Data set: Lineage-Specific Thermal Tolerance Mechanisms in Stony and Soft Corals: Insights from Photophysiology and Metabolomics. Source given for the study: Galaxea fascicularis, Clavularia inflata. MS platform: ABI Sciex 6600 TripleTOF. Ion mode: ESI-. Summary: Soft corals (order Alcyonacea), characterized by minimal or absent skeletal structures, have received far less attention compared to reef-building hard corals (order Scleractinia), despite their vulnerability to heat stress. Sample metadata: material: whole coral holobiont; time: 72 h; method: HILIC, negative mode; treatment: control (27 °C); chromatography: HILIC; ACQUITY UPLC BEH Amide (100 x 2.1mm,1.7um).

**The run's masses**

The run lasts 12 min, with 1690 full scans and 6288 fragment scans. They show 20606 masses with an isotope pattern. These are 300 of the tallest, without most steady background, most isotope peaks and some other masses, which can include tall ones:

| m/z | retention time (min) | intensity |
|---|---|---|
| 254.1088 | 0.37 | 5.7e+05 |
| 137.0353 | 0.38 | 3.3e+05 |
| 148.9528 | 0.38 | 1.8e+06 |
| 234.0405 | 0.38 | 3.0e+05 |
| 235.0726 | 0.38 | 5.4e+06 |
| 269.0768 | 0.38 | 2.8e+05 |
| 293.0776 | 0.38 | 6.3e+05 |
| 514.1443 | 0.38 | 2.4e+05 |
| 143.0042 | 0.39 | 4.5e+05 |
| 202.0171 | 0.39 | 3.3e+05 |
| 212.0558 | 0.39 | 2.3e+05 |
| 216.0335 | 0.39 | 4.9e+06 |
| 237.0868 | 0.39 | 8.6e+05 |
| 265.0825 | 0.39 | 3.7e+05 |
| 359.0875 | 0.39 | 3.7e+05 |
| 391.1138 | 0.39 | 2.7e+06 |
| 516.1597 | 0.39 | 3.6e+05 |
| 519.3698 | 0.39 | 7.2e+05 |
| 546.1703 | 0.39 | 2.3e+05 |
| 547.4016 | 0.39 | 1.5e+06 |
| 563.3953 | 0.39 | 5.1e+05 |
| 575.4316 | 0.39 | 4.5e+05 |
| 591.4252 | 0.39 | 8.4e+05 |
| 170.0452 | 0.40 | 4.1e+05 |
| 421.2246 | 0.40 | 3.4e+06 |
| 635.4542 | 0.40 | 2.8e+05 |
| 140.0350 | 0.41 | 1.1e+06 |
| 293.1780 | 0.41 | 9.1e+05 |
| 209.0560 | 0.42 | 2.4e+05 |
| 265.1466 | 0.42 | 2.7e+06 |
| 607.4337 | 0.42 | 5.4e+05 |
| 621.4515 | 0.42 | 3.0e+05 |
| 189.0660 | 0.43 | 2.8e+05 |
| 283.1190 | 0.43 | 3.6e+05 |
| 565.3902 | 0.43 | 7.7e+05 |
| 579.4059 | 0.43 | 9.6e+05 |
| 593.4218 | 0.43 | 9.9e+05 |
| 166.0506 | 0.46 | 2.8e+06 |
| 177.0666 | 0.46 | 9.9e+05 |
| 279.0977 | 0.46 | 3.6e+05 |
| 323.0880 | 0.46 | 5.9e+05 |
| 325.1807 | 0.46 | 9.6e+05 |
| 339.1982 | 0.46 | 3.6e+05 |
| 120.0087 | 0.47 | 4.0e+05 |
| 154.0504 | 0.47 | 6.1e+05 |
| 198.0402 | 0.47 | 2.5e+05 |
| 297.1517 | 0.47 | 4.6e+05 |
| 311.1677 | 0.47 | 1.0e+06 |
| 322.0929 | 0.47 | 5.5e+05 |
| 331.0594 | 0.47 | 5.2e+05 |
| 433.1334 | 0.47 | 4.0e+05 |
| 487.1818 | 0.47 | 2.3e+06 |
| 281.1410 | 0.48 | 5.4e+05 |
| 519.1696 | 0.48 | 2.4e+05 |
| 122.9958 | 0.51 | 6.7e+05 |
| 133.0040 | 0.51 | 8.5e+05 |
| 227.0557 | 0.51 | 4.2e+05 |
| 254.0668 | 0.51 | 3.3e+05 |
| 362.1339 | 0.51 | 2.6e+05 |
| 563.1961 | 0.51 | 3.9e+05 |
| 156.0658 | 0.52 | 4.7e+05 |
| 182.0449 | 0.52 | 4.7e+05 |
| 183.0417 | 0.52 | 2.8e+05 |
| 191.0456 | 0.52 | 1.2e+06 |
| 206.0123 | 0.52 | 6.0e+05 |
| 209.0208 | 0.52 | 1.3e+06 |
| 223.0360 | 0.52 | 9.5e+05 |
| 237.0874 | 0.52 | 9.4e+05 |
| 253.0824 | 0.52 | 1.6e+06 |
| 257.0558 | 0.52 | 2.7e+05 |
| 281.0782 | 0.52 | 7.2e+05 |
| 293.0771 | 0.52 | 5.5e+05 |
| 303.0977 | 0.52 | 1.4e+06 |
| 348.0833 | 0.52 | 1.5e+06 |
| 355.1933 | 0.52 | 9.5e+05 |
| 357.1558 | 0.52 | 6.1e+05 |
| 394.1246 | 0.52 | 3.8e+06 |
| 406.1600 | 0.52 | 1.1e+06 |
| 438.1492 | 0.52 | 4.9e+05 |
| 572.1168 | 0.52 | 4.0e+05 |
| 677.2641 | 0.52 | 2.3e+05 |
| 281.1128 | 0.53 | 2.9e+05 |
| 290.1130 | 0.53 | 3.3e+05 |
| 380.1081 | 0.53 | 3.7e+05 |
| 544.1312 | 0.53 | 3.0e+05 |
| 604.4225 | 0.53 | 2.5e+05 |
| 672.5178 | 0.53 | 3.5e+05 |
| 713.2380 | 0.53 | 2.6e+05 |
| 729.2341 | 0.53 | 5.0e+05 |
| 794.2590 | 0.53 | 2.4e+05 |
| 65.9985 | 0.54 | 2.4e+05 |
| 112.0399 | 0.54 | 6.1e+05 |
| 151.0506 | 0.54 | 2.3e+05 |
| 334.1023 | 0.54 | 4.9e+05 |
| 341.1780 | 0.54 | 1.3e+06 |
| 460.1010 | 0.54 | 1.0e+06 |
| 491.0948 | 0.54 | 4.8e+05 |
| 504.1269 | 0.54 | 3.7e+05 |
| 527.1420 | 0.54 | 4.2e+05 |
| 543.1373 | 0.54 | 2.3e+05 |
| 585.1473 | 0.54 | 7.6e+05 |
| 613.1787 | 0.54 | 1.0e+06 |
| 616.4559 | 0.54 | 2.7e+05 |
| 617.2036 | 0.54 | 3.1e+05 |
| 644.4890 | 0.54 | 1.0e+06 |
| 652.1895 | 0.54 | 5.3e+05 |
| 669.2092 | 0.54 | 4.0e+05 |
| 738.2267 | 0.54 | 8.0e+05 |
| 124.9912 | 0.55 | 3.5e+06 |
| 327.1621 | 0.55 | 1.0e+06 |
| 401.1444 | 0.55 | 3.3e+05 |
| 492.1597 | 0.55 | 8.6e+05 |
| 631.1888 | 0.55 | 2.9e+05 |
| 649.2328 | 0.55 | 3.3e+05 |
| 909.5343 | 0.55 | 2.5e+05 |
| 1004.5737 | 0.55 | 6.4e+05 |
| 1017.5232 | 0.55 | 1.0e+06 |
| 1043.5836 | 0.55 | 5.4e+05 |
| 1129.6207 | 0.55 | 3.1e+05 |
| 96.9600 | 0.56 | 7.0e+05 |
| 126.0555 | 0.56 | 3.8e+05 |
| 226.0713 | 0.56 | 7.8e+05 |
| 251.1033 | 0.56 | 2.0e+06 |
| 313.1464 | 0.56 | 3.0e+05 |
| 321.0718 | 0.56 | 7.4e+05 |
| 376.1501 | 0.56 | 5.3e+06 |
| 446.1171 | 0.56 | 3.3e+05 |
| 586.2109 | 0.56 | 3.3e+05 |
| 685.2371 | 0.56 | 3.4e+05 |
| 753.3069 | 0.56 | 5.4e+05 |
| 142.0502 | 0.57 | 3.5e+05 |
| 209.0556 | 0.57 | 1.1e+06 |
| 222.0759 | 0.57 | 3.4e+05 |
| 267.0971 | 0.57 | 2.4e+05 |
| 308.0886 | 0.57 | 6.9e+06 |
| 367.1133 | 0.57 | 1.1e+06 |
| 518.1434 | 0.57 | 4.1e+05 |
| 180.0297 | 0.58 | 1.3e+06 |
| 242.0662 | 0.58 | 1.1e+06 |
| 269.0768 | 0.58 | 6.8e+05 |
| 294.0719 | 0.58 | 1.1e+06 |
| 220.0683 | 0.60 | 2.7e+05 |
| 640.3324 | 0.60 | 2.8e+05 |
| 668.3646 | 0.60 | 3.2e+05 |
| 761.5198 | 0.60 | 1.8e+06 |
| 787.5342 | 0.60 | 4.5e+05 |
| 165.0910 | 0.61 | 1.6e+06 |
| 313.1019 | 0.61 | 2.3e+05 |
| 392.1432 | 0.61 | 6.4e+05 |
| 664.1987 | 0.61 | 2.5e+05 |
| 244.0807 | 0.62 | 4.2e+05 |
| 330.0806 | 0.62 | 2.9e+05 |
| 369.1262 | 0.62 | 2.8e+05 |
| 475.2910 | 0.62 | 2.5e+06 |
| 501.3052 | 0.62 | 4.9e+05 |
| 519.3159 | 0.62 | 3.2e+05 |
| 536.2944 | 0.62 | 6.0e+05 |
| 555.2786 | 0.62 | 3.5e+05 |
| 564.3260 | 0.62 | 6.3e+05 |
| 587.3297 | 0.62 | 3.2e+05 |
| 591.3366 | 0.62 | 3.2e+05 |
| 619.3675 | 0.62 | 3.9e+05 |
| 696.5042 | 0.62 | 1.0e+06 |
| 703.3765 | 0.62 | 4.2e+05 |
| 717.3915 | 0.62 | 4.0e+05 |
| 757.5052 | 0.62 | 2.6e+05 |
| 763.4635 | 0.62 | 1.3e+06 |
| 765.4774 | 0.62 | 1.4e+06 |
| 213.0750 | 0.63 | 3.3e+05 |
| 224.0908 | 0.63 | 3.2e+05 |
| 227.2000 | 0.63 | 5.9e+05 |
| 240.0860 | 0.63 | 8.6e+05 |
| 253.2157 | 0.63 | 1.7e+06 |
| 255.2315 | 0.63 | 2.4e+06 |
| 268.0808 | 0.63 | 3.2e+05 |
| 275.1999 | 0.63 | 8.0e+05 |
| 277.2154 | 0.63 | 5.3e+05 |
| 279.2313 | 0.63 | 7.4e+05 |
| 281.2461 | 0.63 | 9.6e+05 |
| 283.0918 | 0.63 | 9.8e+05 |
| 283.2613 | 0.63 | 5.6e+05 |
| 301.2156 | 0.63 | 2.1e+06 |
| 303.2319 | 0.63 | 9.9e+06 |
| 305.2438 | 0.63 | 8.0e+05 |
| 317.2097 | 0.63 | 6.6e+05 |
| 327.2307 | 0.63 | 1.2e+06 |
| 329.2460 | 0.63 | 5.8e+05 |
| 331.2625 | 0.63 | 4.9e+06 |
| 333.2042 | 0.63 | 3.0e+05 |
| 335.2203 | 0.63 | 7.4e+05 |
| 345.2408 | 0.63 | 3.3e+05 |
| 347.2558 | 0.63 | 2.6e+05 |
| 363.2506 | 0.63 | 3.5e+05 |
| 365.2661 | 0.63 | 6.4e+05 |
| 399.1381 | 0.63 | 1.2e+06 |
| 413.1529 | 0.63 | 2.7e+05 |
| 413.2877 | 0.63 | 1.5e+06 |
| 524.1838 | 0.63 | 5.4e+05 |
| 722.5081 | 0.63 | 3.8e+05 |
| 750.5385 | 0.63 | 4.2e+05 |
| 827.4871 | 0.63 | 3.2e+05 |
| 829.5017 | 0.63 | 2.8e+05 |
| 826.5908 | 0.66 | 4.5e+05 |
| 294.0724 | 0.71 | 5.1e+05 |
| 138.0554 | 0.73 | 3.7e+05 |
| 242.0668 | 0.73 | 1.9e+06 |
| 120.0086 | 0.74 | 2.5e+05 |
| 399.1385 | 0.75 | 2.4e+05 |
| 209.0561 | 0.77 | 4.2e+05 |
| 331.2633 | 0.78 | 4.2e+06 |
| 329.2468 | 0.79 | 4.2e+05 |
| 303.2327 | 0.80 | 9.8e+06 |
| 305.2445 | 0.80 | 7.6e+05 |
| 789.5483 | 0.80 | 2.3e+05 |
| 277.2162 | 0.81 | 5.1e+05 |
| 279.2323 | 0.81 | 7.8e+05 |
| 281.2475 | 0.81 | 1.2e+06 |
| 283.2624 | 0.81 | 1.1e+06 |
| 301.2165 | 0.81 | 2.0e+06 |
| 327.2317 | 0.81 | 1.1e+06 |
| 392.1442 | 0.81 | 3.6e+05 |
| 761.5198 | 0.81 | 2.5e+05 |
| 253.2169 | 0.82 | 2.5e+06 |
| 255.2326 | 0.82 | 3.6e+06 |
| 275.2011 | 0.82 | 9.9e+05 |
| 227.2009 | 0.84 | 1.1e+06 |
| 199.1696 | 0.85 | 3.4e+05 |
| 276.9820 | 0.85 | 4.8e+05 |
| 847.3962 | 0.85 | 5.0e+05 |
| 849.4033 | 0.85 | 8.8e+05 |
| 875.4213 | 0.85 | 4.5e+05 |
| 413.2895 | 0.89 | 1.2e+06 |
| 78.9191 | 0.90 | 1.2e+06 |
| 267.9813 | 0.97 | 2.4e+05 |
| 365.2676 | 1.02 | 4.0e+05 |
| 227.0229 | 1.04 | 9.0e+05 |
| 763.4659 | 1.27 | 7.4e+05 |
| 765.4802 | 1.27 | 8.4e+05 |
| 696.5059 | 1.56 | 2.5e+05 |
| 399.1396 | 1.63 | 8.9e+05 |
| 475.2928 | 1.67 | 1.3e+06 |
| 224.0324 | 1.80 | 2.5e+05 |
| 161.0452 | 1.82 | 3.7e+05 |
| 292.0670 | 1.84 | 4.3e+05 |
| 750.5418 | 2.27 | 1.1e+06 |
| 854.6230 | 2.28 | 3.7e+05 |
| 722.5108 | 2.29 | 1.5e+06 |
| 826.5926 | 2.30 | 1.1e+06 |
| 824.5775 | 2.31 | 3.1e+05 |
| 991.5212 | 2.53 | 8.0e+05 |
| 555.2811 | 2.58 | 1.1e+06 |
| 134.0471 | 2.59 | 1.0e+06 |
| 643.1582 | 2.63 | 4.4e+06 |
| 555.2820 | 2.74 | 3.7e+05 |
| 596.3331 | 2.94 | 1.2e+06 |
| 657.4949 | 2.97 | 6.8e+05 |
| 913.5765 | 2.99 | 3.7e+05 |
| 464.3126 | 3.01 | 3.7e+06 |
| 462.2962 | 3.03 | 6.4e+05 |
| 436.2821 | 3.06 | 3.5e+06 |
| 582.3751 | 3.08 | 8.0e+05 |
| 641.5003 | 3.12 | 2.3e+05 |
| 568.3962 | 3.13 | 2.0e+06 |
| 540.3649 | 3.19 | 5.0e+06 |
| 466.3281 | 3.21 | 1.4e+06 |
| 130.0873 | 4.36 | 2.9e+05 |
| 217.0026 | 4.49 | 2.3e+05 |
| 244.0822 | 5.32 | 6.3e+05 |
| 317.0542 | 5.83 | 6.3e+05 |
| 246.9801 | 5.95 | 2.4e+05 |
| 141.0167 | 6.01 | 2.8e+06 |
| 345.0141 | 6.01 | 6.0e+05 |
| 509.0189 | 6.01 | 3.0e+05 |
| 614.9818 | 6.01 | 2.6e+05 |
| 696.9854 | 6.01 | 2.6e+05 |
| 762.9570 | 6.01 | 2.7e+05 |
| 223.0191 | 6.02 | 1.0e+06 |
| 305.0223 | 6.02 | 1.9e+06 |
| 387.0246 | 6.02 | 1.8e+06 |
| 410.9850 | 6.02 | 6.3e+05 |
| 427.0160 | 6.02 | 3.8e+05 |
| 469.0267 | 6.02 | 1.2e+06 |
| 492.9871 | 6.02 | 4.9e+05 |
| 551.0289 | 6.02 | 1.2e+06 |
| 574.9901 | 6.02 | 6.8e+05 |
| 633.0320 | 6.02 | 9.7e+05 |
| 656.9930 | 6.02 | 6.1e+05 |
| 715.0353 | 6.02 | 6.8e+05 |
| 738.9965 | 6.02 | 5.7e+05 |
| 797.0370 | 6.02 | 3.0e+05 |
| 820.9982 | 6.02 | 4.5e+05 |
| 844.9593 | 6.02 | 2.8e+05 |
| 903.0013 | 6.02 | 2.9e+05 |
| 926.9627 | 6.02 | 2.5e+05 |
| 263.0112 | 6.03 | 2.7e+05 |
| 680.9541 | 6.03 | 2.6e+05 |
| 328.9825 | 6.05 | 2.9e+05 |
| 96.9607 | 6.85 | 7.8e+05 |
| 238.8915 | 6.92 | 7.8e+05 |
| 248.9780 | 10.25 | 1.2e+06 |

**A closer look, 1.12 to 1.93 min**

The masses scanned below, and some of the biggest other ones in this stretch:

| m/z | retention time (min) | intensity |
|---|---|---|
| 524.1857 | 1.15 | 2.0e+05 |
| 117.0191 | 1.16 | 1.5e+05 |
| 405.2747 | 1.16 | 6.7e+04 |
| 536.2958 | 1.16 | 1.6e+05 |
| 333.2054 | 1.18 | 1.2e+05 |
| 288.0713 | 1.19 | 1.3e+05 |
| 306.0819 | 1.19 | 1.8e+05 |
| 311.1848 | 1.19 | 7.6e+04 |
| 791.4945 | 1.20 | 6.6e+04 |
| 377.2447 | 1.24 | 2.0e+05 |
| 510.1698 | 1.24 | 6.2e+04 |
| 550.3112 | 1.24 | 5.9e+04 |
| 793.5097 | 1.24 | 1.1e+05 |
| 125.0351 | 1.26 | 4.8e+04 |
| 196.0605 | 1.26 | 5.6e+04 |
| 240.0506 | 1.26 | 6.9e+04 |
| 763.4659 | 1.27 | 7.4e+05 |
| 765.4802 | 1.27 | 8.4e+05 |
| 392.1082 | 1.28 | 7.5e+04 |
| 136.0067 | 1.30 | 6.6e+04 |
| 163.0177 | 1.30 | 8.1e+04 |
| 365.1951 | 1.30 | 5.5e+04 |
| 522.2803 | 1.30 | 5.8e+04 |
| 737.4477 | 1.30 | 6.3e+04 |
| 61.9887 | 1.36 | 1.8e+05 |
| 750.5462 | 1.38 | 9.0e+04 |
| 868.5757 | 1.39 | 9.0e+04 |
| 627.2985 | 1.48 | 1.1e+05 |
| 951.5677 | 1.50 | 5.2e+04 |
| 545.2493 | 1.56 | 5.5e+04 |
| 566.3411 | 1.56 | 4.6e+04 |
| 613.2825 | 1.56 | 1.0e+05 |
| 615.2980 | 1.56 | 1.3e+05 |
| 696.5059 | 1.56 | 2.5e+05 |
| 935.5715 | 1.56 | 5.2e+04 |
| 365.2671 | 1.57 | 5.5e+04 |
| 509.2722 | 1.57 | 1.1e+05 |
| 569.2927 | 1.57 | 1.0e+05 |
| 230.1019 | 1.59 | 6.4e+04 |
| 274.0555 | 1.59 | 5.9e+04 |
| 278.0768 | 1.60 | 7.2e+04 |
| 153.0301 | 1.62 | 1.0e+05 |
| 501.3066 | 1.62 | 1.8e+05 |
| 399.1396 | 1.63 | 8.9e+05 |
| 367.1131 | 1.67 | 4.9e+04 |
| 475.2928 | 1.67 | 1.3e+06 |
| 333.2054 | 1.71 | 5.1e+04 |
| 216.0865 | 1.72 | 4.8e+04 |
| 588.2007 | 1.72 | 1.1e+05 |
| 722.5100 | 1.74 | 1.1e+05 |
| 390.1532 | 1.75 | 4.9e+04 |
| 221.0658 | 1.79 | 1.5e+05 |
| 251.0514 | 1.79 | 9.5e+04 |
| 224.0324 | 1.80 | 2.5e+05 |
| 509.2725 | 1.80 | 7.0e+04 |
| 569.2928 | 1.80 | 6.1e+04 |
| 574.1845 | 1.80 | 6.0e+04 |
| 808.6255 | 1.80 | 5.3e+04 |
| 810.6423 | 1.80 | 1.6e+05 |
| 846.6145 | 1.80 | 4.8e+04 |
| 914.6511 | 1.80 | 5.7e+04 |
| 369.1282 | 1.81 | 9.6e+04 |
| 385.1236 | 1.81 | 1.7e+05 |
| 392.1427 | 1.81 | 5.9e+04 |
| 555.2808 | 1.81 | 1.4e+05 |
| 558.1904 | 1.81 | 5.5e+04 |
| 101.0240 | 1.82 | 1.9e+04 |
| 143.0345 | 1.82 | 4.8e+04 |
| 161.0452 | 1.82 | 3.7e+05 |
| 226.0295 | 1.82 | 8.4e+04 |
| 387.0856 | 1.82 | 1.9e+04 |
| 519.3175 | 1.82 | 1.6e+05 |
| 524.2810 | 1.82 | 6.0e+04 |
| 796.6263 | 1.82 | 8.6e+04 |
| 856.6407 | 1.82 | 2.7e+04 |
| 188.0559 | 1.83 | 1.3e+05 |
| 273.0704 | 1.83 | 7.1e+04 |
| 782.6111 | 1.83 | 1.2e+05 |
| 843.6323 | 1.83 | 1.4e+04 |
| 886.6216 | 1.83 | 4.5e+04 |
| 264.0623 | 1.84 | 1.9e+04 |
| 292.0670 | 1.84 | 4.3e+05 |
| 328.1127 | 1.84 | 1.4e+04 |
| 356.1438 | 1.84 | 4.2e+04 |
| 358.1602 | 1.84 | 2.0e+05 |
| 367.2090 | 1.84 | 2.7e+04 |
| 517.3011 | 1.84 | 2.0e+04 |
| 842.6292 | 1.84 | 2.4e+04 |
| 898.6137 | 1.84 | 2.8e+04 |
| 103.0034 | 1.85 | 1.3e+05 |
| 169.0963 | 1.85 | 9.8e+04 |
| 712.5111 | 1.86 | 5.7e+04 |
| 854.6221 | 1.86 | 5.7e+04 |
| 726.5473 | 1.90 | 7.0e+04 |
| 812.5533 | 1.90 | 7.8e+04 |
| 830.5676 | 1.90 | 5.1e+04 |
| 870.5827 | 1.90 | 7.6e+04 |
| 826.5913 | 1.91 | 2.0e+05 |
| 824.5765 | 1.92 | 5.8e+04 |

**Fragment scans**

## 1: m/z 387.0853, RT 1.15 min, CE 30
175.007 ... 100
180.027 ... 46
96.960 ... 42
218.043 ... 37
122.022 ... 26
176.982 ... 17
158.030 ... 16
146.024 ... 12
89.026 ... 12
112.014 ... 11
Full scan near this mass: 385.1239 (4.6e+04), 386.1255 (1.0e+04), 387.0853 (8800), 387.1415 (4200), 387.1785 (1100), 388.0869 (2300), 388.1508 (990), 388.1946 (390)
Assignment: Ion formula probably C12H23N2O8S2-. Another ion of the same compound would help confirm this.
Annotated peaks:
- 89.026: C3H5O3-
- 96.960: HO4S-
- 158.030: C2H8NO7-
- 175.007: C6H7O4S-
- 176.982: C9H5S2-

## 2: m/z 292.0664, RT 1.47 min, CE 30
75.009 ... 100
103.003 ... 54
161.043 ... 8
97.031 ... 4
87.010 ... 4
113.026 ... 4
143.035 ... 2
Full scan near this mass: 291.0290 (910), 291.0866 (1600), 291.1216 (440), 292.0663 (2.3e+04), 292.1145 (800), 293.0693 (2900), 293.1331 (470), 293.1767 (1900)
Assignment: By mass alone: 103.003 C3H3O4-, 75.009 C2H3O3-.

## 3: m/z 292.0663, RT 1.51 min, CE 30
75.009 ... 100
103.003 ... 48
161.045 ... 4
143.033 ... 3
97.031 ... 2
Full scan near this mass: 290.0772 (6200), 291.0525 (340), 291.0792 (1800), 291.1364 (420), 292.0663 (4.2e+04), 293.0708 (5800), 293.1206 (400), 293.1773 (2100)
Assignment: Ranked ion formulas (unconfirmed): C10H14NO9- 0.84. The first would be C10H15NO9 as [M-H]-. Assuming C10H14NO9-: peaks explained: 161.045 C6H9O5-, 103.003 C3H3O4-, 75.009 C2H3O3-.

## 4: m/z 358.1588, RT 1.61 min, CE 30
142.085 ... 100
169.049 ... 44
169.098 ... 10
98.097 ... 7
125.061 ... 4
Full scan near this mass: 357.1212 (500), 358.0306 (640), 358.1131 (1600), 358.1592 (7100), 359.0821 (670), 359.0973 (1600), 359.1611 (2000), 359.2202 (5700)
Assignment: By mass alone: 98.097 C6H12N-. Ranked ion formulas (unconfirmed): C15H24N3O7- 0.13.

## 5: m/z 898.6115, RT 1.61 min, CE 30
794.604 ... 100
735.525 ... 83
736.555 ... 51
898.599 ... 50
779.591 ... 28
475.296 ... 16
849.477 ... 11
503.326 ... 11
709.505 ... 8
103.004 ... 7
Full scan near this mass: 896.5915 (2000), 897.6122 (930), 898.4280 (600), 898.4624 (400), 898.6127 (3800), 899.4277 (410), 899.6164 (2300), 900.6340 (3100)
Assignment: Ion formula probably C49H89NO11P-. Another ion of the same compound would help confirm this.
Annotated peaks:
- 103.004: C3H3O4-
- 709.505: C37H74O10P- loss of C12H15NO
- 779.591: C46H84O7P- loss of C3H5NO4
- 794.604: C46H85NO7P- loss of C3H4O4

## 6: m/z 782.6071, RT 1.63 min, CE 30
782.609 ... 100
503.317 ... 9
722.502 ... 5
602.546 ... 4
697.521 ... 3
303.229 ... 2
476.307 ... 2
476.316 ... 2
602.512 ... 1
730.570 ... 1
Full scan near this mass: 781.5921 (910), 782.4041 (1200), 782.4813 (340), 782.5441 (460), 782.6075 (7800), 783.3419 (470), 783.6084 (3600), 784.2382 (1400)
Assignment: C45H84NO9-; most likely C45H85NO9 as [M-H]-. No structure assigned. Class: Sphingolipids. A better scan would help confirm this.
Annotated peaks:
- 303.229: C20H31O2-
- 503.317: C26H47O9-
- 602.512: C38H68NO4- loss of C7H16O5
- 602.546: C39H72NO3- loss of C6H12O6
- 697.521: C40H73O9- loss of C5H11N
- 730.570: C44H76NO7-
- 782.609: precursor

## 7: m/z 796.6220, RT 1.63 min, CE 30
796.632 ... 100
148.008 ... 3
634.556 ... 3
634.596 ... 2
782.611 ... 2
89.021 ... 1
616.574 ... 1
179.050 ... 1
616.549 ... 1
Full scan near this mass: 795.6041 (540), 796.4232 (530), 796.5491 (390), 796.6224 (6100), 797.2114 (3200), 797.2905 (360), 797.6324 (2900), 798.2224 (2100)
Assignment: Ion formula probably C46H86NO9-. A better scan would help confirm this.
Annotated peaks:
- 179.050: C13H7O-
- 616.574: C40H74NO3- loss of C6H12O6
- 634.596: C44H76NO-
- 782.611: C45H84NO9- loss of CH2
- 796.632: precursor

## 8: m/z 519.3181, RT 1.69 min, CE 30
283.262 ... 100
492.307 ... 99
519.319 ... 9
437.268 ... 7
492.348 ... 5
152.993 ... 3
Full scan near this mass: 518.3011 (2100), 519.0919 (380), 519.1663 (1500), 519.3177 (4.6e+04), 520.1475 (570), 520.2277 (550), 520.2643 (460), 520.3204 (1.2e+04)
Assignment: Neutral losses: HCN to 492.307. Ranked ion formulas (unconfirmed): C25H48N2O7P- 0.15.

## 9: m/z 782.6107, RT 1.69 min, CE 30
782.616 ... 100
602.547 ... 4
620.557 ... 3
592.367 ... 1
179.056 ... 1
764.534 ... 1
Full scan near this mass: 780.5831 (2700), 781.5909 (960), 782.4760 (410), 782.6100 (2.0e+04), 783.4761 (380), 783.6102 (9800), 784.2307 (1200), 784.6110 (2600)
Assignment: Comes out with scan 7, whose fragments include this mass, so it may be a piece formed before the scan. From this scan alone: C45H84NO9-; most likely C45H85NO9 as [M-H]-. No structure assigned.
Annotated peaks:
- 179.056: C6H11O6-
- 602.547: C39H72NO3- loss of C6H12O6
- 620.557: C39H74NO4- loss of C6H10O5
- 782.616: precursor

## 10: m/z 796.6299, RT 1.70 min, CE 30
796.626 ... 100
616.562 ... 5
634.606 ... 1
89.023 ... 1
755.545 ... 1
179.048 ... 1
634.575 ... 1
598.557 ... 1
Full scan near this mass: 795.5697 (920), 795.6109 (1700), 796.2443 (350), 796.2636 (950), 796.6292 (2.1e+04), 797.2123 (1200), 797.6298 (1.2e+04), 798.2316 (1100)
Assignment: [M-H]- of HexCer 40:2;O3, C46H87NO9.
Annotated peaks:
- 89.023: C3H5O3-
- 179.048: C13H7O-
- 598.557: C40H72NO2- loss of C6H14O7
- 616.562: C40H74NO3- loss of C6H12O6
- 634.575: C40H76NO4- loss of C6H10O5
- 796.626: precursor

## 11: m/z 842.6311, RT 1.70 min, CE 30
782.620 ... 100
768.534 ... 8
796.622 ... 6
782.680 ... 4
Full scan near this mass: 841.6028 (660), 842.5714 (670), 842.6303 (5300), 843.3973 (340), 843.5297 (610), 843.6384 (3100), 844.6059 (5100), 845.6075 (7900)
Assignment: Elutes with scan 10, and the two masses fit one molecule, C46H87NO9, as [M-H]- there and [M+HCOO]- here. That would make the ion C47H88NO11-.
Annotated peaks:
- 782.620: C45H84NO9- loss of C2H4O2
- 796.622: C46H86NO9- loss of CH2O2

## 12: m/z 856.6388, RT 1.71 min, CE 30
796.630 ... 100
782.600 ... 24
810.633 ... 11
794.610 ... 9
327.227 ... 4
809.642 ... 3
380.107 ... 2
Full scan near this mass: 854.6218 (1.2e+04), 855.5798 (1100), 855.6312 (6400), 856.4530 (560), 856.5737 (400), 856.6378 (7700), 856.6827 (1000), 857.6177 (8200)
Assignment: Comes out with scan 10, and together they fit one molecule, C46H87NO9, as [M-H]- there and [M+CH3COO]- here. Going by this scan only: Ion formula probably C48H91NO9P-.

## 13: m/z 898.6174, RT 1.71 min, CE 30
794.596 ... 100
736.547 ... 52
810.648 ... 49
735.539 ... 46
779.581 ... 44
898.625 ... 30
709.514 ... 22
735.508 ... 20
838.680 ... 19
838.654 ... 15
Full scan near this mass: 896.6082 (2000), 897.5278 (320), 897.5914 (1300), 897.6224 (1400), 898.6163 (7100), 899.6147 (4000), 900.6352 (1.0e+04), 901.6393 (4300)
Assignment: Ion formula probably C49H89NO11P-. Another ion of the same compound would help confirm this.
Annotated peaks:
- 709.514: C41H74O7P- loss of C8H15NO4
- 779.581: C42H84O10P- loss of C7H5NO
- 898.625: precursor

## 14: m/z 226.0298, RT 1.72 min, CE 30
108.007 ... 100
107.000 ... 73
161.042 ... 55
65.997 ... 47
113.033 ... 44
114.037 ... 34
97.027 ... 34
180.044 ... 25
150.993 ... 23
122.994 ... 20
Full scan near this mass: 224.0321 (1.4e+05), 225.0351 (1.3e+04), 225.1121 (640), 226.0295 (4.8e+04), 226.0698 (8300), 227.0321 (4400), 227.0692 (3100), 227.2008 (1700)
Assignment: Unassigned.

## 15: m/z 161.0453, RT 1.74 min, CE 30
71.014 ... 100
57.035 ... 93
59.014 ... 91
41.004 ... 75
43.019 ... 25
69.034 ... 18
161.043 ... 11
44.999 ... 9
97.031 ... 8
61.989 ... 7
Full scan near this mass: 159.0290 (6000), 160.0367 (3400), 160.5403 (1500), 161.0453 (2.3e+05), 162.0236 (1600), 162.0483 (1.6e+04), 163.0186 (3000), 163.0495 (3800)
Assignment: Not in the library, but it fragments like 2,3,4,5-tetrahydroxy-6-oxohexanoic acid (O=CC(O)C(O)C(O)C(O)C(=O)O) offset by -31.9898 = -O2. So [M-H]- of C6H10O5. The link is tentative.
Annotated peaks:
- 41.004: C2HO- loss of C4H8O4
- 43.019: C2H3O- loss of C4H6O4
- 44.999: CHO2- loss of C5H8O3
- 57.035: C3H5O- loss of C3H4O4
- 59.014: C2H3O2- loss of C4H6O3
- 69.034: C4H5O- loss of C2H4O4
- 71.014: C3H3O2- loss of C3H6O3

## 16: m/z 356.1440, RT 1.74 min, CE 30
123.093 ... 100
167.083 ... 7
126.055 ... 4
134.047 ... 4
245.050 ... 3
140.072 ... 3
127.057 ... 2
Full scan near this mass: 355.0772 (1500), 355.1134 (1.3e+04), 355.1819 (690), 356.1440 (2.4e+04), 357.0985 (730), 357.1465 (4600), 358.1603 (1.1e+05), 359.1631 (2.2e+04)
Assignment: Ranked ion formulas (unconfirmed): C19H22N3O2S- 0.23.

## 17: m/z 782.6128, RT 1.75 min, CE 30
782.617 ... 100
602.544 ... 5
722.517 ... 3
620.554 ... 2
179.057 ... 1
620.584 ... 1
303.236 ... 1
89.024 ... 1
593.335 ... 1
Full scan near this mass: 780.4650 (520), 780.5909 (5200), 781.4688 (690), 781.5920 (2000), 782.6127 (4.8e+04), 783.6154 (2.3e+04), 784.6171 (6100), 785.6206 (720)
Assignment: Appears at about the same time as scan 7, whose fragments include this mass, so it may be a piece broken off in the ion source. Going by this scan only: [M-H]- of HexCer 39:2;O3, C45H85NO9.
Annotated peaks:
- 89.024: C3H5O3-
- 179.057: C6H11O6-
- 303.236: C20H31O2-
- 620.584: C43H74NO-
- 782.617: precursor

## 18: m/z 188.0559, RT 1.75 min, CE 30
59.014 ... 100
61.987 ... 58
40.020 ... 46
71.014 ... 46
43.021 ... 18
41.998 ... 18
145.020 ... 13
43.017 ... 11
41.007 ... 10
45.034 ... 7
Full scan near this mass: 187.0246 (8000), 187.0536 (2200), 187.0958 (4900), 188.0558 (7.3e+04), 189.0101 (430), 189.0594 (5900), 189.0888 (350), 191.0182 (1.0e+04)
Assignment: Composition C7H10NO5-; not identified further.
Annotated peaks:
- 40.020: C2H2N- loss of C5H8O5
- 41.998: CNO- loss of C6H10O4
- 43.017: C2H3O- loss of C5H7NO4
- 45.034: C2H5O- loss of C5H5NO4
- 59.014: C2H3O2- loss of C5H7NO3
- 71.014: C3H3O2- loss of C4H7NO3

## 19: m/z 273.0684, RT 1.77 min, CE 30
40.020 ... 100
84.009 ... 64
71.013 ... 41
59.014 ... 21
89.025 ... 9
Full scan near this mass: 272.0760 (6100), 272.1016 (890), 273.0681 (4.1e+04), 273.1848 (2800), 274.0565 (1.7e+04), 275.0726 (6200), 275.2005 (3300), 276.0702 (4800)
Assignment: By mass alone: 84.009 C3H2NO2-, 71.013 C3H3O2-, 59.014 C2H3O2-, 40.020 C2H2N-.

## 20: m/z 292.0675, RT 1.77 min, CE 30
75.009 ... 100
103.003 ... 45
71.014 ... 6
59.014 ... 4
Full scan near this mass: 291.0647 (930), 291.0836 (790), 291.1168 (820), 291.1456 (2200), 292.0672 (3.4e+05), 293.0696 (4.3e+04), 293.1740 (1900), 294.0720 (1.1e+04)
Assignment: Ranked ion formulas (unconfirmed): C10H14NO9- 0.72; C11H18NO4S2- 0.09. The first would be C10H15NO9 as [M-H]-. Assuming C10H14NO9-: fragments: 103.003 C3H3O4-, 75.009 C2H3O3-, 71.014 C3H3O2-.

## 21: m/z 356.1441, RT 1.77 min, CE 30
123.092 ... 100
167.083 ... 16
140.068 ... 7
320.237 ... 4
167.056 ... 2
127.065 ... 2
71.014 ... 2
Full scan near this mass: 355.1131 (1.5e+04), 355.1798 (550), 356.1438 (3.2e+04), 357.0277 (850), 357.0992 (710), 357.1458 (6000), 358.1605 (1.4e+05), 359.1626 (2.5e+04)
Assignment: Ranked ion formulas (unconfirmed): C15H22N3O7- 0.31.

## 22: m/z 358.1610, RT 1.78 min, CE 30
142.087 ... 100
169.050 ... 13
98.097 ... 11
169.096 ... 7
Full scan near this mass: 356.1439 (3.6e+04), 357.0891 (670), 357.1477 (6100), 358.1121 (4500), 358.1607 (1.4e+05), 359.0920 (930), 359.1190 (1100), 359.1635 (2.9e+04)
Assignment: By mass alone: 98.097 C6H12N-.

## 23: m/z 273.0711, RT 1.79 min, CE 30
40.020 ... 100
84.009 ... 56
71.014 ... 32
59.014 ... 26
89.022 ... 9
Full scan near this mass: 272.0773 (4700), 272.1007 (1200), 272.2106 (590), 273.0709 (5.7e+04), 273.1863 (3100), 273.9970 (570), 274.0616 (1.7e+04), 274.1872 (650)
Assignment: Ranked ion formulas (unconfirmed): C10H13N2O7- 0.66. The first would be C10H14N2O7 as [M-H]-. Assuming C10H13N2O7-: assigned ions: 89.022 C3H5O3-, 84.009 C3H2NO2-, 71.014 C3H3O2-, 59.014 C2H3O2-, 40.020 C2H2N-.

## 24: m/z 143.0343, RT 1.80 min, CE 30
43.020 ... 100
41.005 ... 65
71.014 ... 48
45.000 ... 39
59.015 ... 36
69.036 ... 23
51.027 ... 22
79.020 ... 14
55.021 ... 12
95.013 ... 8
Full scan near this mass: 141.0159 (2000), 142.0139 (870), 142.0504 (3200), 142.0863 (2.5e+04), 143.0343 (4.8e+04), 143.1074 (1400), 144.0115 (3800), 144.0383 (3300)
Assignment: Comes out with scan 15, and the two masses fit one molecule, C6H10O5, as [M-H]- there and [M-H-H2O]- here. That would make the ion C6H7O4-.
Annotated peaks:
- 43.020: C2H3O- loss of C4H4O3
- 45.000: CHO2- loss of C5H6O2
- 55.021: C3H3O- loss of C3H4O3
- 59.015: C2H3O2- loss of C4H4O2
- 69.036: C4H5O- loss of C2H2O3
- 71.014: C3H3O2- loss of C3H4O2
- 79.020: C5H3O- loss of CH2O2 + H2O
- 95.013: C5H3O2- loss of CH4O2

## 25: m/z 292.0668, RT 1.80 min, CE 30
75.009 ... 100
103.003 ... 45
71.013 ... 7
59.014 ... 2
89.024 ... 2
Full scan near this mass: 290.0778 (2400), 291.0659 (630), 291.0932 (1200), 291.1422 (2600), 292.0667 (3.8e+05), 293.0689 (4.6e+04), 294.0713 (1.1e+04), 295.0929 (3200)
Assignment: Ranked ion formulas (unconfirmed): C10H14NO9- 0.81; C11H18NO4S2- 0.09. The first would be C10H15NO9 as [M-H]-. Assuming C10H14NO9-: peaks explained: 103.003 C3H3O4-, 75.009 C2H3O3-, 71.013 C3H3O2-.

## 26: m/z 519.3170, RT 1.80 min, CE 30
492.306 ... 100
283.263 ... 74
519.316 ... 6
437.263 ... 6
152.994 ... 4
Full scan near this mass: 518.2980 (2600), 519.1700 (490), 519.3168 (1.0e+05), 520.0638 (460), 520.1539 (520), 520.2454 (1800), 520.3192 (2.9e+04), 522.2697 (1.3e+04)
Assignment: Neutral losses: HCN to 492.306. Ranked ion formulas (unconfirmed): C25H48N2O7P- 0.13; C27H43N4O6- 0.10.

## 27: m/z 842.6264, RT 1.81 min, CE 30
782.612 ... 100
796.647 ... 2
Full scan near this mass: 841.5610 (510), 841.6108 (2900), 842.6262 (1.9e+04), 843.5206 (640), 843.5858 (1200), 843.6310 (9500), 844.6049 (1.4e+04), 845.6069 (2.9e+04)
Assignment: Appears at about the same time as scan 10, and the two masses fit one molecule, C46H87NO9, as [M-H]- there and [M+HCOO]- here. That would make the ion C47H88NO11-.
Annotated peaks:
- 782.612: C45H84NO9- loss of C2H4O2

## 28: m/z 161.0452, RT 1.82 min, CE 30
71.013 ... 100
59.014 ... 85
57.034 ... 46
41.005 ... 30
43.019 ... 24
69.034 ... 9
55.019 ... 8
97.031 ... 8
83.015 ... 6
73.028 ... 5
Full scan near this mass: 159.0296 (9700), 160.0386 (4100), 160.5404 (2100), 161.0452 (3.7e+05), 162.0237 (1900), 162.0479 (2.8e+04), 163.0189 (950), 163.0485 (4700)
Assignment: Composition C6H9O5-; not identified further.
Annotated peaks:
- 41.005: C2HO- loss of C4H8O4
- 43.019: C2H3O- loss of C4H6O4
- 55.019: C3H3O- loss of C3H6O4
- 57.034: C3H5O- loss of C3H4O4
- 59.014: C2H3O2- loss of C4H6O3
- 69.034: C4H5O- loss of C2H4O4
- 71.013: C3H3O2- loss of C3H6O3
- 73.028: C3H5O2- loss of C3H4O3
- 83.015: C4H3O2- loss of C2H6O3
- 97.031: C5H5O2- loss of CH2O2 + H2O

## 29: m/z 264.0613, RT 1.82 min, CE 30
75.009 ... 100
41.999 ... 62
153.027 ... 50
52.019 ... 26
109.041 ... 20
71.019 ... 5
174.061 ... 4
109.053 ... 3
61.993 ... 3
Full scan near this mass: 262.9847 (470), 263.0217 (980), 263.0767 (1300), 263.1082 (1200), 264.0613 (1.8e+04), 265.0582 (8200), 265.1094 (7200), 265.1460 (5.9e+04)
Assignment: By mass alone: 75.009 C2H3O3-, 52.019 C3H2N-. Ranked ion formulas (unconfirmed): C10H13F2NO3P- 0.10.

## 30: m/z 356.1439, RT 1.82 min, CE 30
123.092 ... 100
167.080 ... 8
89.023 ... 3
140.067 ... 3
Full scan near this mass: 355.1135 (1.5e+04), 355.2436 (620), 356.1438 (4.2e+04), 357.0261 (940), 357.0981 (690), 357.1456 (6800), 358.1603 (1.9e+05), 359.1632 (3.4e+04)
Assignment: Ranked ion formulas (unconfirmed): C15H22N3O7- 0.28.

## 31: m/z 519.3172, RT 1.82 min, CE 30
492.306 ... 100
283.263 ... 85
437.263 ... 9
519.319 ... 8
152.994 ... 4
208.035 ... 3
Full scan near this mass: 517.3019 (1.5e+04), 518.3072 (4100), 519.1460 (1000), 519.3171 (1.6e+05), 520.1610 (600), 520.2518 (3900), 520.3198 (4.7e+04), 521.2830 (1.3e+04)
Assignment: Neutral losses: HCN to 492.306. Ranked ion formulas (unconfirmed): C27H43N4O6- 0.14; C25H48N2O7P- 0.11.

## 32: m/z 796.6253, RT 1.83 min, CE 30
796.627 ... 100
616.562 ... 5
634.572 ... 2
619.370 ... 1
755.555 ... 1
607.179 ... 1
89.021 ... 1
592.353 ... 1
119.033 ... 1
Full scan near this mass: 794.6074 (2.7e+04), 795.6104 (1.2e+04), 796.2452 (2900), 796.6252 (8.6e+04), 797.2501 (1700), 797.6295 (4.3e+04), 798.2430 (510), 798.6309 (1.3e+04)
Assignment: Likely the lipid HexCer 40:2;O3 (C46H87NO9, [M-H]-). A better scan would help confirm this.
Annotated peaks:
- 616.562: C40H74NO3- loss of C6H12O6
- 634.572: C40H76NO4- loss of C6H10O5
- 796.627: precursor

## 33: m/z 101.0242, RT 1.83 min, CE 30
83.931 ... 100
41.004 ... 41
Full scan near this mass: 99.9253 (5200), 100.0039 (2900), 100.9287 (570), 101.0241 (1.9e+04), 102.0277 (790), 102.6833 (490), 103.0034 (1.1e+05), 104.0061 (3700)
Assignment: Composition C4H5O3-; not identified further. A better scan would help confirm this. Much of the strong signal is not assigned to this ion.

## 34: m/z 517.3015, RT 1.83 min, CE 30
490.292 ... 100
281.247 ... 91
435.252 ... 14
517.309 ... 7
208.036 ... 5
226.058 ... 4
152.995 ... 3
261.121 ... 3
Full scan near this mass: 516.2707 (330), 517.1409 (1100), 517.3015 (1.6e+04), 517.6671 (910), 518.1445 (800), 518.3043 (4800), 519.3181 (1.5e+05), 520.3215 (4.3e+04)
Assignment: Neutral losses: HCN to 490.292. Ranked ion formulas (unconfirmed): C25H46N2O7P- 0.14; C27H41N4O6- 0.08.

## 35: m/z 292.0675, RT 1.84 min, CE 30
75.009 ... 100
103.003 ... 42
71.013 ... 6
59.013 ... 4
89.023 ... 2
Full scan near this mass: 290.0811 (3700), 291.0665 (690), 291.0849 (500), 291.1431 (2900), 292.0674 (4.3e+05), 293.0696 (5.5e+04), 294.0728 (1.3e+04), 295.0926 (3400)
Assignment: Ranked ion formulas (unconfirmed): C10H14NO9- 0.73; C11H18NO4S2- 0.10. The first would be C10H15NO9 as [M-H]-. Assuming C10H14NO9-: fragments: 103.003 C3H3O4-, 75.009 C2H3O3-, 71.013 C3H3O2-.

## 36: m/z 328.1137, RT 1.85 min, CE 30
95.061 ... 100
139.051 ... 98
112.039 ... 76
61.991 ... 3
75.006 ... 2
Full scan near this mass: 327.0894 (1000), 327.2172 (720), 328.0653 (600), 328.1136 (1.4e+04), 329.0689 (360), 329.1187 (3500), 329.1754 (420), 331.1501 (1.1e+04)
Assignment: Ranked ion formulas (unconfirmed): C13H18N3O7- 0.56. The first would be C13H19N3O7 as [M-H]-. Assuming C13H18N3O7-: assigned ions: 139.051 C6H7N2O2-, 112.039 C5H6NO2-, 95.061 C5H7N2-.

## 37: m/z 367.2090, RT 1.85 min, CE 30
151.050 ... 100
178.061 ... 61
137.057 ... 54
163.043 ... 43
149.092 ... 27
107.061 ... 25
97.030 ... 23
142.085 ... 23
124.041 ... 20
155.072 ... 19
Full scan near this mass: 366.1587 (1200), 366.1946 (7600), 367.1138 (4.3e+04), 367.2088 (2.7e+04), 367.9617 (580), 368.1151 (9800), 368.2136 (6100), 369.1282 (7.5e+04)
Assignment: Ion formula probably C20H31O6-. A better scan would help confirm this. Much of the strong signal is not assigned to this ion. The spectrum may be mixed.

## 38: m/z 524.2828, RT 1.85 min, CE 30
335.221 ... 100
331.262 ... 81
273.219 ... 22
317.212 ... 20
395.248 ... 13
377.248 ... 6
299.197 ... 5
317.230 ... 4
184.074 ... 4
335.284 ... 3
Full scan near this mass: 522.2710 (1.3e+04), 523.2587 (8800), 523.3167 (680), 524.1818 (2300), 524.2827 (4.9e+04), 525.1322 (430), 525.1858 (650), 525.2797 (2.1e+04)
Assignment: Ranked ion formulas (unconfirmed): C27H43NO7P- 0.13.

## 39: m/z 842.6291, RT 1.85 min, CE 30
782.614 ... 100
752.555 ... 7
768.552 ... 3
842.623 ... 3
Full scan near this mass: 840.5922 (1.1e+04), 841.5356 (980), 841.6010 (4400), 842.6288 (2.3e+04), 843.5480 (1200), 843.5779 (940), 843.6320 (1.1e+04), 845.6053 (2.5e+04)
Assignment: Comes out with scan 10, and the two masses fit one molecule, C46H87NO9, as [M-H]- there and [M+HCOO]- here. That would make the ion C47H88NO11-.
Annotated peaks:
- 782.614: C45H84NO9- loss of C2H4O2

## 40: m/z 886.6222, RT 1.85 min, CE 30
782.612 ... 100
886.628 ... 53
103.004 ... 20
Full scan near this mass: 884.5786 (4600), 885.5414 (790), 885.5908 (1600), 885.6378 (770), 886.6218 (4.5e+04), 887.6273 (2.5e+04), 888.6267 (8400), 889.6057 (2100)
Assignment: Ion formula probably C48H89NO11P-. Another ion of the same compound would help confirm this.

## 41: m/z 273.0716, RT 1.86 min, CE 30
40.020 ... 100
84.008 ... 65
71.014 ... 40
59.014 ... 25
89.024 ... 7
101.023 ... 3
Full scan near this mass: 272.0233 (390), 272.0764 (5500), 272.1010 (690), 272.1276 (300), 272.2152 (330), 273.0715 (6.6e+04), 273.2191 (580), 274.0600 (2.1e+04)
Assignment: Ranked ion formulas (unconfirmed): C10H13N2O7- 0.71. The first would be C10H14N2O7 as [M-H]-. Assuming C10H13N2O7-: fragments: 89.024 C3H5O3-, 84.008 C3H2NO2-, 71.014 C3H3O2-, 59.014 C2H3O2-, 40.020 C2H2N-.

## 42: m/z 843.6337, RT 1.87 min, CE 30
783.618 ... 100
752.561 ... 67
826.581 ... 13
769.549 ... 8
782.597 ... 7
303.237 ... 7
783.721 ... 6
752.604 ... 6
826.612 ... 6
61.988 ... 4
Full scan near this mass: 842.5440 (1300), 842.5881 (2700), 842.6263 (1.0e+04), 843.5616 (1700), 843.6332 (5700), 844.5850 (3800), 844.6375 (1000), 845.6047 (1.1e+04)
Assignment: Ion formula probably C47H88NO11-. The selected precursor is its M+1 isotope peak.

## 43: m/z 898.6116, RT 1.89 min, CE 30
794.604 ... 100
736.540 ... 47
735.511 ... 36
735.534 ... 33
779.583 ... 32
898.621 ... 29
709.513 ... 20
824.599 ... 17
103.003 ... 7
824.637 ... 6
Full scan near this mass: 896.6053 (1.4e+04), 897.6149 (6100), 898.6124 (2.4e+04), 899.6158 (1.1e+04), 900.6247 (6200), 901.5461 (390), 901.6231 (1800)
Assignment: Ion formula probably C49H89NO11P-. Another ion of the same compound would help confirm this.
Annotated peaks:
- 103.003: C3H3O4-
- 709.513: C41H74O7P- loss of C8H15NO4
- 779.583: C42H84O10P- loss of C7H5NO
- 898.621: precursor

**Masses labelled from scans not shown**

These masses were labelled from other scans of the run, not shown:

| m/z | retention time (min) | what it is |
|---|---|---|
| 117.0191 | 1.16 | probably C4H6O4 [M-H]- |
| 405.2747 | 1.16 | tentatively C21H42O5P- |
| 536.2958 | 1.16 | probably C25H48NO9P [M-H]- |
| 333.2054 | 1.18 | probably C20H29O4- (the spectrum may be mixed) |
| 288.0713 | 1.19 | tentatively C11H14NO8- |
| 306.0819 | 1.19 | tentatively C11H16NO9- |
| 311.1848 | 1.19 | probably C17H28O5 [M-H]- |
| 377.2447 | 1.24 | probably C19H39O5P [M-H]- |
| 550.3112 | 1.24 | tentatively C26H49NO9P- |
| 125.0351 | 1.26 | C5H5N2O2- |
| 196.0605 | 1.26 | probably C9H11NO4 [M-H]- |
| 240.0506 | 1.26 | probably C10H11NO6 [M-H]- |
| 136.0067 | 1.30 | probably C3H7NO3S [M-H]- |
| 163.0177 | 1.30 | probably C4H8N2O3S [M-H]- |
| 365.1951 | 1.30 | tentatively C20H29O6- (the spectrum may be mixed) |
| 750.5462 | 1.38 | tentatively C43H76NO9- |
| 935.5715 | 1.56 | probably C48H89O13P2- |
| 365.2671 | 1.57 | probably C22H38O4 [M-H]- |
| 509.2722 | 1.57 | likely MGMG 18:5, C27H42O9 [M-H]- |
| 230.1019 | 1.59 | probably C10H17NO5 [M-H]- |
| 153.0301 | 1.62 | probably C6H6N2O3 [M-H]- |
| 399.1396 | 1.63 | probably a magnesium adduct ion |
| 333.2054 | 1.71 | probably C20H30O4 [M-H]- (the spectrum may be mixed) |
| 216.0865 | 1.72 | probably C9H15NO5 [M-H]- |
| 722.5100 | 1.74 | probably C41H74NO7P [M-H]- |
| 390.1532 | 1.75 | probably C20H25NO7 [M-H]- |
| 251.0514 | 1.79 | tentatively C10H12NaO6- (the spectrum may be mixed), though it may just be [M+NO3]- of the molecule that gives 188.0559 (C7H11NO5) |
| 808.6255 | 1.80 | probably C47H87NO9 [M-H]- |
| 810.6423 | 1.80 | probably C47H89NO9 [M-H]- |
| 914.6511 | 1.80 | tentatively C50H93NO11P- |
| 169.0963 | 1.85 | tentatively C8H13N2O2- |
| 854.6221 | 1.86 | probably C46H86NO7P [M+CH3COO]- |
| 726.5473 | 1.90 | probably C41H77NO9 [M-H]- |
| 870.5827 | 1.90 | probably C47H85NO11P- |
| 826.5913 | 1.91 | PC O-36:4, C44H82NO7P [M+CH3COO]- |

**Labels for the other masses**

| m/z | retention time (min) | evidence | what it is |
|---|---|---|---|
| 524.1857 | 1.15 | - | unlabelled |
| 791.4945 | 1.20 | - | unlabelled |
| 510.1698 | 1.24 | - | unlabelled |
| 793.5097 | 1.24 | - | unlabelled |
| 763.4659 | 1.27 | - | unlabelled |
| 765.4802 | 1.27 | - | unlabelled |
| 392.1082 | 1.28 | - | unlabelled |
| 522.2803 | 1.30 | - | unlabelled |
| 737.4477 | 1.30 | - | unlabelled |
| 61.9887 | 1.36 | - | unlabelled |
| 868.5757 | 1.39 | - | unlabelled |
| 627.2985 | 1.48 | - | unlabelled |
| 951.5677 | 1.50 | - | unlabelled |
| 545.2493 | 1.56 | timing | probably [M+Cl]- of the molecule that gives 509.2722 (likely MGMG 18:5) |
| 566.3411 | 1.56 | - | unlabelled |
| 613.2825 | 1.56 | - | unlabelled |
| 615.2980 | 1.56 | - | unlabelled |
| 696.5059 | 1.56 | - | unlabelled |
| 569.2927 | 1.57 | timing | probably [M+CH3COO]- of the molecule that gives 509.2722 (likely MGMG 18:5) |
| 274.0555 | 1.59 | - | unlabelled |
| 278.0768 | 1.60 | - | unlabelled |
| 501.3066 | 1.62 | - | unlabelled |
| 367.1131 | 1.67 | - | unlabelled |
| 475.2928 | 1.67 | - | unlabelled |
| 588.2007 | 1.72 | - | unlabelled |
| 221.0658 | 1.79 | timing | probably [M+CH3COO]- of the molecule that gives 161.0452 (C6H10O5) |
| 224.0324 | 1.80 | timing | probably [M+Cl]- of the molecule that gives 188.0559 (C7H11NO5) |
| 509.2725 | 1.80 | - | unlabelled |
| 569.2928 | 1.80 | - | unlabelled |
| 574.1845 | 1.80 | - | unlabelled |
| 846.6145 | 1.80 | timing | probably [M+Cl]- of the molecule that gives 810.6423 (C47H89NO9) |
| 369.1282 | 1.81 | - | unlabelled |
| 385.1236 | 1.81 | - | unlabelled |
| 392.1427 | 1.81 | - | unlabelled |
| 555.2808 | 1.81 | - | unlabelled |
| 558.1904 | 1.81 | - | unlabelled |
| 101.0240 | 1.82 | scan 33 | probably C4H5O3- (the spectrum may be mixed) |
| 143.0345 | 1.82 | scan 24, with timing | probably [M-H-H2O]- of the molecule that gives 161.0452 (C6H10O5) |
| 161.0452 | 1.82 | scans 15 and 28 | probably C6H10O5 [M-H]- |
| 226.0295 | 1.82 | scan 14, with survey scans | probably an isotope peak of 224.0324 |
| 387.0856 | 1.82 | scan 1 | tentatively C12H23N2O8S2- |
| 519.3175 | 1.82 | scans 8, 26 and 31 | unlabelled |
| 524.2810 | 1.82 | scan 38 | unlabelled |
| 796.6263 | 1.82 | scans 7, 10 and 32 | HexCer 40:2;O3, C46H87NO9 [M-H]- |
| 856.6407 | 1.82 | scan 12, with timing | tentatively C48H91NO9P-, though it may just be [M+CH3COO]- of the molecule that gives 796.6263 (HexCer 40:2;O3) |
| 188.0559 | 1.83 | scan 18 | C7H10NO5-, which with 224.0324 fits [M-H]- of C7H11NO5 |
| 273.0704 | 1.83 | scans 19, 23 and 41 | unlabelled |
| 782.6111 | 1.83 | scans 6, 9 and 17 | HexCer 39:2;O3, C45H85NO9 [M-H]- |
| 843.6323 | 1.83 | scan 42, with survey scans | probably an isotope peak of 842.6292 |
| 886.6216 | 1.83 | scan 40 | tentatively C48H89NO11P- |
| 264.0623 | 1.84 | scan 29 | unlabelled |
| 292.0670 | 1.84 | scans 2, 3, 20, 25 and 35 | unlabelled |
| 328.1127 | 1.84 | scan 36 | unlabelled |
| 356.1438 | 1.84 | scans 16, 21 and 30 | unlabelled |
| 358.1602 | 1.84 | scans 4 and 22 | unlabelled |
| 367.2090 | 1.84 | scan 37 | tentatively C20H31O6- (the spectrum may be mixed) |
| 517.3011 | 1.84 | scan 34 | unlabelled |
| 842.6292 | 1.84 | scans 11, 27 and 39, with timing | probably [M+CH3COO]- of the molecule that gives 782.6111 (HexCer 39:2;O3) |
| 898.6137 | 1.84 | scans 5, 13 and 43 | tentatively C49H89NO11P- |
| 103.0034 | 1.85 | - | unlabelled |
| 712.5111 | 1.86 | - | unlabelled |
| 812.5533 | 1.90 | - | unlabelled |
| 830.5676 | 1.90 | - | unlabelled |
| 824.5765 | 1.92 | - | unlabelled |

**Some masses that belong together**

- At 1.57 min, 3 masses probably come from one molecule, likely MGMG 18:5 (C27H42O9): 509.2722 [M-H]-, 569.2927 [M+CH3COO]- and 545.2493 [M+Cl]-.
- At 1.80 min, 2 masses probably come from one molecule, C47H89NO9: 810.6423 [M-H]- and 846.6145 [M+Cl]-.
- At 1.82 min, 3 masses probably come from one molecule, C6H10O5: 161.0452 [M-H]-, 221.0658 [M+CH3COO]- and 143.0345 [M-H-H2O]-.
- At 1.83 min, 2 masses probably come from one molecule, HexCer 39:2;O3 (C45H85NO9): 782.6111 [M-H]- and 842.6292 [M+CH3COO]-.
- At 1.83 min, 2 masses probably come from one molecule, C7H11NO5: 188.0559 [M-H]- and 224.0324 [M+Cl]-.